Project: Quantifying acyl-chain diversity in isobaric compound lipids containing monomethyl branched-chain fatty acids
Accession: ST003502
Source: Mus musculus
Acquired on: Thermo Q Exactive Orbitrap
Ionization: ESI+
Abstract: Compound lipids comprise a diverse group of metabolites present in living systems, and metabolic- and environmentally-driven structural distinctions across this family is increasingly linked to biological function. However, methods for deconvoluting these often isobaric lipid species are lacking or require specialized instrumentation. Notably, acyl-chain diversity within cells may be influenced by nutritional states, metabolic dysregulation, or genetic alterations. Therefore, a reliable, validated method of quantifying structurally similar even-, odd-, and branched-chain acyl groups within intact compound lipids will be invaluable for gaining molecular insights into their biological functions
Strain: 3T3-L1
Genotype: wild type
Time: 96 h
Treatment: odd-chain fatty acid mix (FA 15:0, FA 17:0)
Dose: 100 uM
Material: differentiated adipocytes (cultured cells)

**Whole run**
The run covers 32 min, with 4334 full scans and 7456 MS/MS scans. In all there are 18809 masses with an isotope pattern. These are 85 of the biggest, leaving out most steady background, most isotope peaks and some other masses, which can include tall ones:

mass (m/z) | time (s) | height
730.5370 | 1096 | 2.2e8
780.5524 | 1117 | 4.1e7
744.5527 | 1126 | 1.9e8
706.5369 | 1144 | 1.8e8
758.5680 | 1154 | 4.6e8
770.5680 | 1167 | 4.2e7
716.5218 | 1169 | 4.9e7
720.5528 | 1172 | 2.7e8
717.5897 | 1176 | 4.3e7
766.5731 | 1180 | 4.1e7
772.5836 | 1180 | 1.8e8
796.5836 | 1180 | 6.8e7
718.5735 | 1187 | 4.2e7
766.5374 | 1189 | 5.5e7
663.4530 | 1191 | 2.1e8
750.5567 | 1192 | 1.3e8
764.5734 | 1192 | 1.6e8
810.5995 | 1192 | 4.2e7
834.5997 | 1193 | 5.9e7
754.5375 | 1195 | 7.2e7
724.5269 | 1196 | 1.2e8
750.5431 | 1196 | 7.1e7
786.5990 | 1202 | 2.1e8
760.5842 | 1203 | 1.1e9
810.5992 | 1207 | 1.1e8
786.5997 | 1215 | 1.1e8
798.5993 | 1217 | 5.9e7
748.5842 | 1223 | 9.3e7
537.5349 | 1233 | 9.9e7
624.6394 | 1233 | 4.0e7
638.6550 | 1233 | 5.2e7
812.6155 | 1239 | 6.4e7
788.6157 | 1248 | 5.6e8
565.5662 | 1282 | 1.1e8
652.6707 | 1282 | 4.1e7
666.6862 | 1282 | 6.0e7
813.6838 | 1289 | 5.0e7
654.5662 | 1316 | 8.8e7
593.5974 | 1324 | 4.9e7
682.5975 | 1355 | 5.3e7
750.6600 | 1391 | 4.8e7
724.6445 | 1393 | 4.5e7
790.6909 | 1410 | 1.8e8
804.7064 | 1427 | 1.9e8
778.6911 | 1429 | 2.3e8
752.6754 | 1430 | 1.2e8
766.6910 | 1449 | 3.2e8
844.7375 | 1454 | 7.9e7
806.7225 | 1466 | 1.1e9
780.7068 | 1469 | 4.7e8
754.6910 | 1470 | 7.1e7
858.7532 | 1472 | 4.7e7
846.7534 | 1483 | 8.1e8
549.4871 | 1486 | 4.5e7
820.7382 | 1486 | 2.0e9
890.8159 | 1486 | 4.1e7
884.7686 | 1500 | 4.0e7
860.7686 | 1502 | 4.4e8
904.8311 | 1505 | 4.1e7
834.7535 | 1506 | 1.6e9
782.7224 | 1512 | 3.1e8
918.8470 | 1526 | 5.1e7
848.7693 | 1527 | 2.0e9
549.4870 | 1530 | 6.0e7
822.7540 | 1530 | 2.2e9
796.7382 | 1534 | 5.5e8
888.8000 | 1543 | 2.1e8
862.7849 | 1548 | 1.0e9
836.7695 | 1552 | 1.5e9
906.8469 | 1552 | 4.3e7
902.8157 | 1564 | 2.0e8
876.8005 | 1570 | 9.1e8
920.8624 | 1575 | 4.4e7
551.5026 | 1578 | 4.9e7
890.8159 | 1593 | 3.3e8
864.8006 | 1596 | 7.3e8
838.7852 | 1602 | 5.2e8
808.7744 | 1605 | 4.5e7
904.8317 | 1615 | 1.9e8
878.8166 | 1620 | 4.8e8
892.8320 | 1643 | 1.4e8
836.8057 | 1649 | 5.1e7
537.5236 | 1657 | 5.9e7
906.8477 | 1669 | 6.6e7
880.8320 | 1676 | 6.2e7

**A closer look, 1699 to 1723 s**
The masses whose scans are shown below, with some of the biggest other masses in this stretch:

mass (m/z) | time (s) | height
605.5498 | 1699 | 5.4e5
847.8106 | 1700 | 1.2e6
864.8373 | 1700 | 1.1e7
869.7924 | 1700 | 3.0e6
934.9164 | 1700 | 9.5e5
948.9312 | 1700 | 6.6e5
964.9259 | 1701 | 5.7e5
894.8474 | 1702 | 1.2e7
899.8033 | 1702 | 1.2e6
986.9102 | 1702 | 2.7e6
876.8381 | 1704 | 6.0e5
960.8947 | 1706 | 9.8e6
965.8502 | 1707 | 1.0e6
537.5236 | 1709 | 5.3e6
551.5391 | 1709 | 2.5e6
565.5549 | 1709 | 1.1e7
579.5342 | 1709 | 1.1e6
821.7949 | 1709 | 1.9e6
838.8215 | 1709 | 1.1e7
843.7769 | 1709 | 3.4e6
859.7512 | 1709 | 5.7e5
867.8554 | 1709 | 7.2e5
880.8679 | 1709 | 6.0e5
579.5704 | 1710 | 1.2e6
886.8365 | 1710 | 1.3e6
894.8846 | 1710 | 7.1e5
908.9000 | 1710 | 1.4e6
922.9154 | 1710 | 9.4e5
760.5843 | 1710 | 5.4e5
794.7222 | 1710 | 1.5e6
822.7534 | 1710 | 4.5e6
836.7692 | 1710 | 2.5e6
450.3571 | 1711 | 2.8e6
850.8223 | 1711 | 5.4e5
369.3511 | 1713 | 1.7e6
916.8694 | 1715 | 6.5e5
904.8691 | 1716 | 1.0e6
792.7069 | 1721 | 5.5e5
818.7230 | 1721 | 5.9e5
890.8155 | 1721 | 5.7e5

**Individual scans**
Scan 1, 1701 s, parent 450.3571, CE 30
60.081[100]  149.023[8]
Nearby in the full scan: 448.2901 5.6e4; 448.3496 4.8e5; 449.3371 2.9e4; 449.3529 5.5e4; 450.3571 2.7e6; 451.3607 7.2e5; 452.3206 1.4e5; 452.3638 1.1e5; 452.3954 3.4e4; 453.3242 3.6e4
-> Composition C27H48NO4+; not identified further. (p = 0.97).
Peak formulas, by exact mass:
m/z 60.081 C3H10N+
m/z 149.023 C8H5O3+

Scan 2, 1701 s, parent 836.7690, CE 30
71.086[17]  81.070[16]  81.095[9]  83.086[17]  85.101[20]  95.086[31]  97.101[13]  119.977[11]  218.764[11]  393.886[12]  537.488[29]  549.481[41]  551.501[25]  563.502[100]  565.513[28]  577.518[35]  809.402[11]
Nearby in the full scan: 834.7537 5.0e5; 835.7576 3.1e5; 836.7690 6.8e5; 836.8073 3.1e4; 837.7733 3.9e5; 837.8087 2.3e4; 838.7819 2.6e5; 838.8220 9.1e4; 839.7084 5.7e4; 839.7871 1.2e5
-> Level 3: TG 49:1 | C52H98O6 | [M+NH4]+.
Peak formulas, by exact mass:
m/z 71.086 C5H11+
m/z 81.070 C6H9+
m/z 83.086 C6H11+
m/z 85.101 C6H13+
m/z 95.086 C7H11+
m/z 97.101 C7H13+
m/z 537.488 C34H65O4+
m/z 551.501 C35H67O4+
m/z 563.502 C36H67O4+
m/z 577.518 C37H69O4+

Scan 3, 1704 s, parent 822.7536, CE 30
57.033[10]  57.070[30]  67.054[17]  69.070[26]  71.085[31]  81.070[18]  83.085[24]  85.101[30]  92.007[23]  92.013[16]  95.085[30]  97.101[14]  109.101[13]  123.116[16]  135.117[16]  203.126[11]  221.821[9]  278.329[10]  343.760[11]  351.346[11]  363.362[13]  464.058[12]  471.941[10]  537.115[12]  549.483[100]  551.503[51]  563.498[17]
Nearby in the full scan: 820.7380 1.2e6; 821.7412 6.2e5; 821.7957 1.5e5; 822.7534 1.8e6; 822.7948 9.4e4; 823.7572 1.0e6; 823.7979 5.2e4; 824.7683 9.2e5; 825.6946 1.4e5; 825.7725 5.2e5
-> Lipid: TG 48:1 (C51H96O6, [M+NH4]+).
Peak formulas, by exact mass:
m/z 57.033 C3H5O+
m/z 57.070 C4H9+
m/z 67.054 C5H7+
m/z 69.070 C5H9+
m/z 71.085 C5H11+
m/z 81.070 C6H9+
m/z 83.085 C6H11+
m/z 85.101 C6H13+
m/z 95.085 C7H11+
m/z 97.101 C7H13+
m/z 109.101 C8H13+
m/z 123.116 C9H15+
m/z 135.117 C10H15+
m/z 203.126 C10H19O4+
m/z 363.362 C25H47O+
m/z 551.503 C35H67O4+

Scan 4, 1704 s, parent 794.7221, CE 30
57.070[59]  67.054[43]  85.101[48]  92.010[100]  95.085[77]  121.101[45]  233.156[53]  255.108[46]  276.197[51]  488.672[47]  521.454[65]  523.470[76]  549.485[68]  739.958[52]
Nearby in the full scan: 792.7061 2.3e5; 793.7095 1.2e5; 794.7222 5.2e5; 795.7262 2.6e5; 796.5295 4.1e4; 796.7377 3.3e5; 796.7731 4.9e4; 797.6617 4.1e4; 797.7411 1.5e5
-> Level 3: TG 46:1 | C49H92O6 | [M+NH4]+. Sum composition; the individual chains are not resolved.
Peak formulas, by exact mass:
m/z 57.070 C4H9+
m/z 67.054 C5H7+
m/z 85.101 C6H13+
m/z 95.085 C7H11+
m/z 121.101 C9H13+
m/z 521.454 C33H61O4+
m/z 523.470 C33H63O4+
m/z 549.485 C35H65O4+

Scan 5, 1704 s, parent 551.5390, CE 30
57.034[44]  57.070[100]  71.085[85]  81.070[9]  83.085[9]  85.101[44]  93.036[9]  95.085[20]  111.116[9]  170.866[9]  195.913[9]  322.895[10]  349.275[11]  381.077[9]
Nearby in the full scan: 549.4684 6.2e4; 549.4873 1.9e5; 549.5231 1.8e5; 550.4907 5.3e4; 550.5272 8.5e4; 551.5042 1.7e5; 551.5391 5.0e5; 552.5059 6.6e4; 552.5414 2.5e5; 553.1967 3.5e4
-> Level 4: C36H70O3 | [M+H]+.
Peak formulas, by exact mass:
m/z 57.034 C3H5O+
m/z 57.070 C4H9+
m/z 71.085 C5H11+
m/z 81.070 C6H9+
m/z 83.085 C6H11+
m/z 85.101 C6H13+
m/z 95.085 C7H11+
m/z 111.116 C8H15+

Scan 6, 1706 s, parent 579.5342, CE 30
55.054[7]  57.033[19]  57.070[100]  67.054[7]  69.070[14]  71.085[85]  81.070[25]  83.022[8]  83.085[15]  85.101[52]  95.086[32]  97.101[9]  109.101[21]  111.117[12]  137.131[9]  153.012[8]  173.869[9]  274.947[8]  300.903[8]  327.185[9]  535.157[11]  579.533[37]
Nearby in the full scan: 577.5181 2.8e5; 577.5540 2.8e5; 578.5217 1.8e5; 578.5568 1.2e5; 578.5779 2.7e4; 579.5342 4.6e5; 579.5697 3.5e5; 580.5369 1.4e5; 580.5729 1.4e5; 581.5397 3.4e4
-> Composition C37H71O4+; not identified further. (p = 1.00). Class: Glycerolipids.
Peak formulas, by exact mass:
m/z 55.054 C4H7+
m/z 57.033 C3H5O+
m/z 57.070 C4H9+
m/z 67.054 C5H7+
m/z 69.070 C5H9+
m/z 71.085 C5H11+
m/z 81.070 C6H9+
m/z 83.085 C6H11+
m/z 85.101 C6H13+
m/z 95.086 C7H11+
m/z 97.101 C7H13+
m/z 109.101 C8H13+
m/z 111.117 C8H15+
m/z 137.131 C10H17+
m/z 579.533 C37H71O4+ precursor

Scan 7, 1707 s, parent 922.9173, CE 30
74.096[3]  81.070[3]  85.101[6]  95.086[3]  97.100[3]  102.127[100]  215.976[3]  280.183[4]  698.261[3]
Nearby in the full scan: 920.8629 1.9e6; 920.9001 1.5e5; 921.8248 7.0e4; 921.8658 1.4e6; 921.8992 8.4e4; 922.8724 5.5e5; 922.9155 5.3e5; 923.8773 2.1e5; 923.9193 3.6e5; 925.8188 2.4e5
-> Fragments with one fitting formula: 102.127 C6H16N+, 85.101 C6H13+. The spectrum may be mixed.

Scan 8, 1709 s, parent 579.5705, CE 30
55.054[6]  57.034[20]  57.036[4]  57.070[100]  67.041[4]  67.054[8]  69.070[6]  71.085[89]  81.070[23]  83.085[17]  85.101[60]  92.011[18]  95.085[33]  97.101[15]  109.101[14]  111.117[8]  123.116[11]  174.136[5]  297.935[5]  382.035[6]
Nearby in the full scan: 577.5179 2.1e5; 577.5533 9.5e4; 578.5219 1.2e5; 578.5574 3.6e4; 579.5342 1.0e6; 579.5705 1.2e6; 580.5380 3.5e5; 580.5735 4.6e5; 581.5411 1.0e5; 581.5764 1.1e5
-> Ranked ion formulas (unconfirmed): C38H75O3+ 0.89. If right, neutral C38H74O3, [M+H]+. If C38H75O3+: fragments: 123.116 C9H15+, 111.117 C8H15+, 109.101 C8H13+, 97.101 C7H13+, 95.085 C7H11+, 85.101 C6H13+, 83.085 C6H11+, 81.070 C6H9+, 71.085 C5H11+, 69.070 C5H9+, 67.054 C5H7+, 57.070 C4H9+, 57.034 C3H5O+, 55.054 C4H7+.

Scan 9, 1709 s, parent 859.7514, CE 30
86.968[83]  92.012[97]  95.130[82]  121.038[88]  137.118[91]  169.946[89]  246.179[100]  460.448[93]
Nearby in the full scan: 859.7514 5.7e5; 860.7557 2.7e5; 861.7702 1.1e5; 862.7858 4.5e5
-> Tentative composition C53H104KO5+. Another ion of the same compound would help confirm this. Much of the strong signal is not assigned to this ion.

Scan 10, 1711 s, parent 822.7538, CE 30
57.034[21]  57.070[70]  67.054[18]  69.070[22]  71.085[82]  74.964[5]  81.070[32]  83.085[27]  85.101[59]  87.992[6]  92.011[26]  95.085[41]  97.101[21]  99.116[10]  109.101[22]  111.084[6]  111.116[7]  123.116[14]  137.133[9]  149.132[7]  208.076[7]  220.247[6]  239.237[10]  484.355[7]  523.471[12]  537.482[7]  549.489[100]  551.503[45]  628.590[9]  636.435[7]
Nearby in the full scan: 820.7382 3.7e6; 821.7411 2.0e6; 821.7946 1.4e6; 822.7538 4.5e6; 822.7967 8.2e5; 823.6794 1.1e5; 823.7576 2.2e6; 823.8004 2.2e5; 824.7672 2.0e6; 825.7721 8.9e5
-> [M+NH4]+ of TG 48:1, C51H96O6 (rule-based lipid annotation).
Peak formulas, by exact mass:
m/z 57.034 C3H5O+
m/z 57.070 C4H9+
m/z 67.054 C5H7+
m/z 69.070 C5H9+
m/z 71.085 C5H11+
m/z 81.070 C6H9+
m/z 83.085 C6H11+
m/z 85.101 C6H13+
m/z 95.085 C7H11+
m/z 97.101 C7H13+
m/z 99.116 C7H15+
m/z 109.101 C8H13+
m/z 111.116 C8H15+
m/z 123.116 C9H15+
m/z 137.133 C10H17+
m/z 149.132 C11H17+
m/z 239.237 C16H31O+
m/z 523.471 C33H63O4+
m/z 551.503 C35H67O4+

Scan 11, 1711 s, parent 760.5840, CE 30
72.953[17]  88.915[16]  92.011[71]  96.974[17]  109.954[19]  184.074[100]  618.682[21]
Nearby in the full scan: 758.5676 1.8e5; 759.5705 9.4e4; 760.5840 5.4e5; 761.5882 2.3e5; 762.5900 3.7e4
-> [M+H]+ of PC 34:1, C42H82NO8P (rule-based lipid annotation). Only the total of carbons and double bonds is known.

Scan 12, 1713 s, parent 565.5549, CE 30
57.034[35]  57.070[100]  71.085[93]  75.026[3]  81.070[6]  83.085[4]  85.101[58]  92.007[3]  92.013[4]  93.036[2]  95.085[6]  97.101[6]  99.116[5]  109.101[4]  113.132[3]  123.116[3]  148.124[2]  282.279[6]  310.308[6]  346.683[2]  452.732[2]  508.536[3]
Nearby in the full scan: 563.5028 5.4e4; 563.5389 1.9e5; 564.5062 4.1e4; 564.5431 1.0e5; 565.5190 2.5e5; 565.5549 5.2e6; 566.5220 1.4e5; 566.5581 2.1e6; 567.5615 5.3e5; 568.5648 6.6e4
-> Ranked ion formulas (unconfirmed): C37H73O3+ 0.88. If right, neutral C37H72O3, [M+H]+. If C37H73O3+: peaks explained: 109.101 C8H13+, 99.116 C7H15+, 97.101 C7H13+, 95.085 C7H11+, 85.101 C6H13+, 81.070 C6H9+, 71.085 C5H11+, 57.070 C4H9+, 57.034 C3H5O+.

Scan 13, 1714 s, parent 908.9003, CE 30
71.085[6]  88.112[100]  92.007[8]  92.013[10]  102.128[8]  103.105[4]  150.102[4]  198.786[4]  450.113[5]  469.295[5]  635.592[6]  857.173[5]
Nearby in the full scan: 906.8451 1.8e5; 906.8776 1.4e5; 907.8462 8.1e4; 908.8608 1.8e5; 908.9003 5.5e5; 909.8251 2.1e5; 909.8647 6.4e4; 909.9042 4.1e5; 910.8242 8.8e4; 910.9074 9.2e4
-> Fragments with one fitting formula: 102.128 C6H16N+, 88.112 C5H14N+, 71.085 C5H11+.

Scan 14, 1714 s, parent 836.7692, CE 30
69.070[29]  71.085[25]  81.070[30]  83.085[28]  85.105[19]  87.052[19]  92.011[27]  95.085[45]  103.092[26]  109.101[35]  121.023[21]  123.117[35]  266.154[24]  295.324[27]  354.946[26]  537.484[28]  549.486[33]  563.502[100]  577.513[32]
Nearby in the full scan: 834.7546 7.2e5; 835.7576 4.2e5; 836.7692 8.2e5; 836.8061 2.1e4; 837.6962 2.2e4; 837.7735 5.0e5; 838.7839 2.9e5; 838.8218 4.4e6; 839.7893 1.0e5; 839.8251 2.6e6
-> Likely formula C52H98O6 ([M+NH4]+, ion C52H102NO6+). (p = 1.00). Class: Glycerolipids.
Peak formulas, by exact mass:
m/z 69.070 C5H9+
m/z 71.085 C5H11+
m/z 81.070 C6H9+
m/z 83.085 C6H11+
m/z 95.085 C7H11+
m/z 109.101 C8H13+
m/z 123.117 C9H15+
m/z 549.486 C35H65O4+
m/z 563.502 C36H67O4+

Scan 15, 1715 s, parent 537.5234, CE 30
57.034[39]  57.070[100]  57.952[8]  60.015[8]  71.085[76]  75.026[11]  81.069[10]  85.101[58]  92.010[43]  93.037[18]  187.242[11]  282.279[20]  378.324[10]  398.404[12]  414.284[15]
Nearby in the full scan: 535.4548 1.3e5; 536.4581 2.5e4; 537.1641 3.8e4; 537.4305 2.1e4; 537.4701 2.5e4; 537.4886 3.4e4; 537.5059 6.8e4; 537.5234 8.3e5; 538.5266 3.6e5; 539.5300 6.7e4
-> Ranked ion formulas (unconfirmed): C35H69O3+ 0.88. If right, neutral C35H68O3, [M+H]+. If C35H69O3+: fragments: 85.101 C6H13+, 81.069 C6H9+, 71.085 C5H11+, 57.070 C4H9+, 57.034 C3H5O+.

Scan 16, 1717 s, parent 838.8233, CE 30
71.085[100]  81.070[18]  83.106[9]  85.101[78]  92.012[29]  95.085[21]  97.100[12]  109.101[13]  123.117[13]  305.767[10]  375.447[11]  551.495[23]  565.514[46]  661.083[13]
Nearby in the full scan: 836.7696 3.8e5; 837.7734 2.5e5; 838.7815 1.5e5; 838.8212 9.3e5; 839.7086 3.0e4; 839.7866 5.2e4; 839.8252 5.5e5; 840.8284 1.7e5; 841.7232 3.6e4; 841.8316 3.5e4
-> Elutes with scan 9, and the two masses fit one molecule, C53H104O5, as [M+K]+ there and [M+NH4]+ here. The ion is then C53H108NO5+.
Peak formulas, by exact mass:
m/z 71.085 C5H11+
m/z 81.070 C6H9+
m/z 85.101 C6H13+
m/z 95.085 C7H11+
m/z 97.100 C7H13+
m/z 109.101 C8H13+
m/z 123.117 C9H15+

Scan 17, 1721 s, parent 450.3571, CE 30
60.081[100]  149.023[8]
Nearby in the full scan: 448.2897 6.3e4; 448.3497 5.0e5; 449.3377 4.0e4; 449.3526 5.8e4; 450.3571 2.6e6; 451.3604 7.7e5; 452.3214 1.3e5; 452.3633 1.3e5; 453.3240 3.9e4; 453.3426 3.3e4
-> Composition C27H48NO4+; not identified further. This scan alone may not settle the call. (p = 0.95).
Peak formulas, by exact mass:
m/z 60.081 C3H10N+
m/z 149.023 C8H5O3+

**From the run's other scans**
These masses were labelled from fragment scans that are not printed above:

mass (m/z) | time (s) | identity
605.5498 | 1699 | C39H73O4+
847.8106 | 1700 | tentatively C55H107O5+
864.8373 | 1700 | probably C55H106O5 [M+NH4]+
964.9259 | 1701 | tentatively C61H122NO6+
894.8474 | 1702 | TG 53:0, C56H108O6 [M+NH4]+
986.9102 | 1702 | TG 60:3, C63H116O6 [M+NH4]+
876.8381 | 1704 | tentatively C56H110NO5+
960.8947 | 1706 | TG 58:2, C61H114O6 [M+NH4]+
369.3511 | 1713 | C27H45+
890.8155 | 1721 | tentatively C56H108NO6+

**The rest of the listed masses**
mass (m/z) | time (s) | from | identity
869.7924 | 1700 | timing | probably [M+Na]+ of the molecule that gives 864.8373 (C55H106O5)
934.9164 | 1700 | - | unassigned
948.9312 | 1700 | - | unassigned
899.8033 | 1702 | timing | probably [M+Na]+ of the molecule that gives 894.8474 (TG 53:0)
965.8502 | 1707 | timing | probably [M+Na]+ of the molecule that gives 960.8947 (TG 58:2)
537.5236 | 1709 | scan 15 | unassigned
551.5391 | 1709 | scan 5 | probably C36H70O3 [M+H]+
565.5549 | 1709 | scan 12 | unassigned
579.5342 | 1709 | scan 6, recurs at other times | C37H71O4+ (perhaps background, or a peak's tail)
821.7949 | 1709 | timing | probably [M+H]+ of the molecule that gives 838.8215 (C53H104O5)
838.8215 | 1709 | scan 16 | probably C53H104O5 [M+NH4]+
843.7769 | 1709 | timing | probably [M+Na]+ of the molecule that gives 838.8215 (C53H104O5)
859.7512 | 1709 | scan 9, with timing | probably [M+K]+ of the molecule that gives 838.8215 (C53H104O5)
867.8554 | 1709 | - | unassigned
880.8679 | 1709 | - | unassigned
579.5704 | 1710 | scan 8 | unassigned
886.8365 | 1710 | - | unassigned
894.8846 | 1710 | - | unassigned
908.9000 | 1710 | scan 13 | unassigned
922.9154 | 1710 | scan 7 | unassigned
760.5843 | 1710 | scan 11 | PC 34:1, C42H82NO8P [M+H]+
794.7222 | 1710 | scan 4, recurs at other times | TG 46:1, C49H92O6 [M+NH4]+ (perhaps background, or a peak's tail)
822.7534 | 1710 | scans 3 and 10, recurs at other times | TG 48:1, C51H96O6 [M+NH4]+ (perhaps background, or a peak's tail)
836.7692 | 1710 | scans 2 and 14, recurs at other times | TG 49:1, C52H98O6 [M+NH4]+ (perhaps background, or a peak's tail)
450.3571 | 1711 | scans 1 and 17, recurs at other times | C27H48NO4+ (perhaps background, or a peak's tail)
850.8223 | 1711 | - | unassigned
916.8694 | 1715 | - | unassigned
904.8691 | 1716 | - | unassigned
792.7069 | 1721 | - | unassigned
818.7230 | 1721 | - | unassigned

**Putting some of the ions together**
- At 1700 s, 2 masses probably come from one molecule, C55H106O5: 864.8373 [M+NH4]+ and 869.7924 [M+Na]+.
- At 1702 s, 2 masses probably come from one molecule, TG 53:0 (C56H108O6): 894.8474 [M+NH4]+ and 899.8033 [M+Na]+.
- At 1706 s, 2 masses probably come from one molecule, TG 58:2 (C61H114O6): 960.8947 [M+NH4]+ and 965.8502 [M+Na]+.
- At 1709 s, 4 masses probably come from one molecule, C53H104O5: 838.8215 [M+NH4]+, 821.7949 [M+H]+, 843.7769 [M+Na]+ and 859.7512 [M+K]+.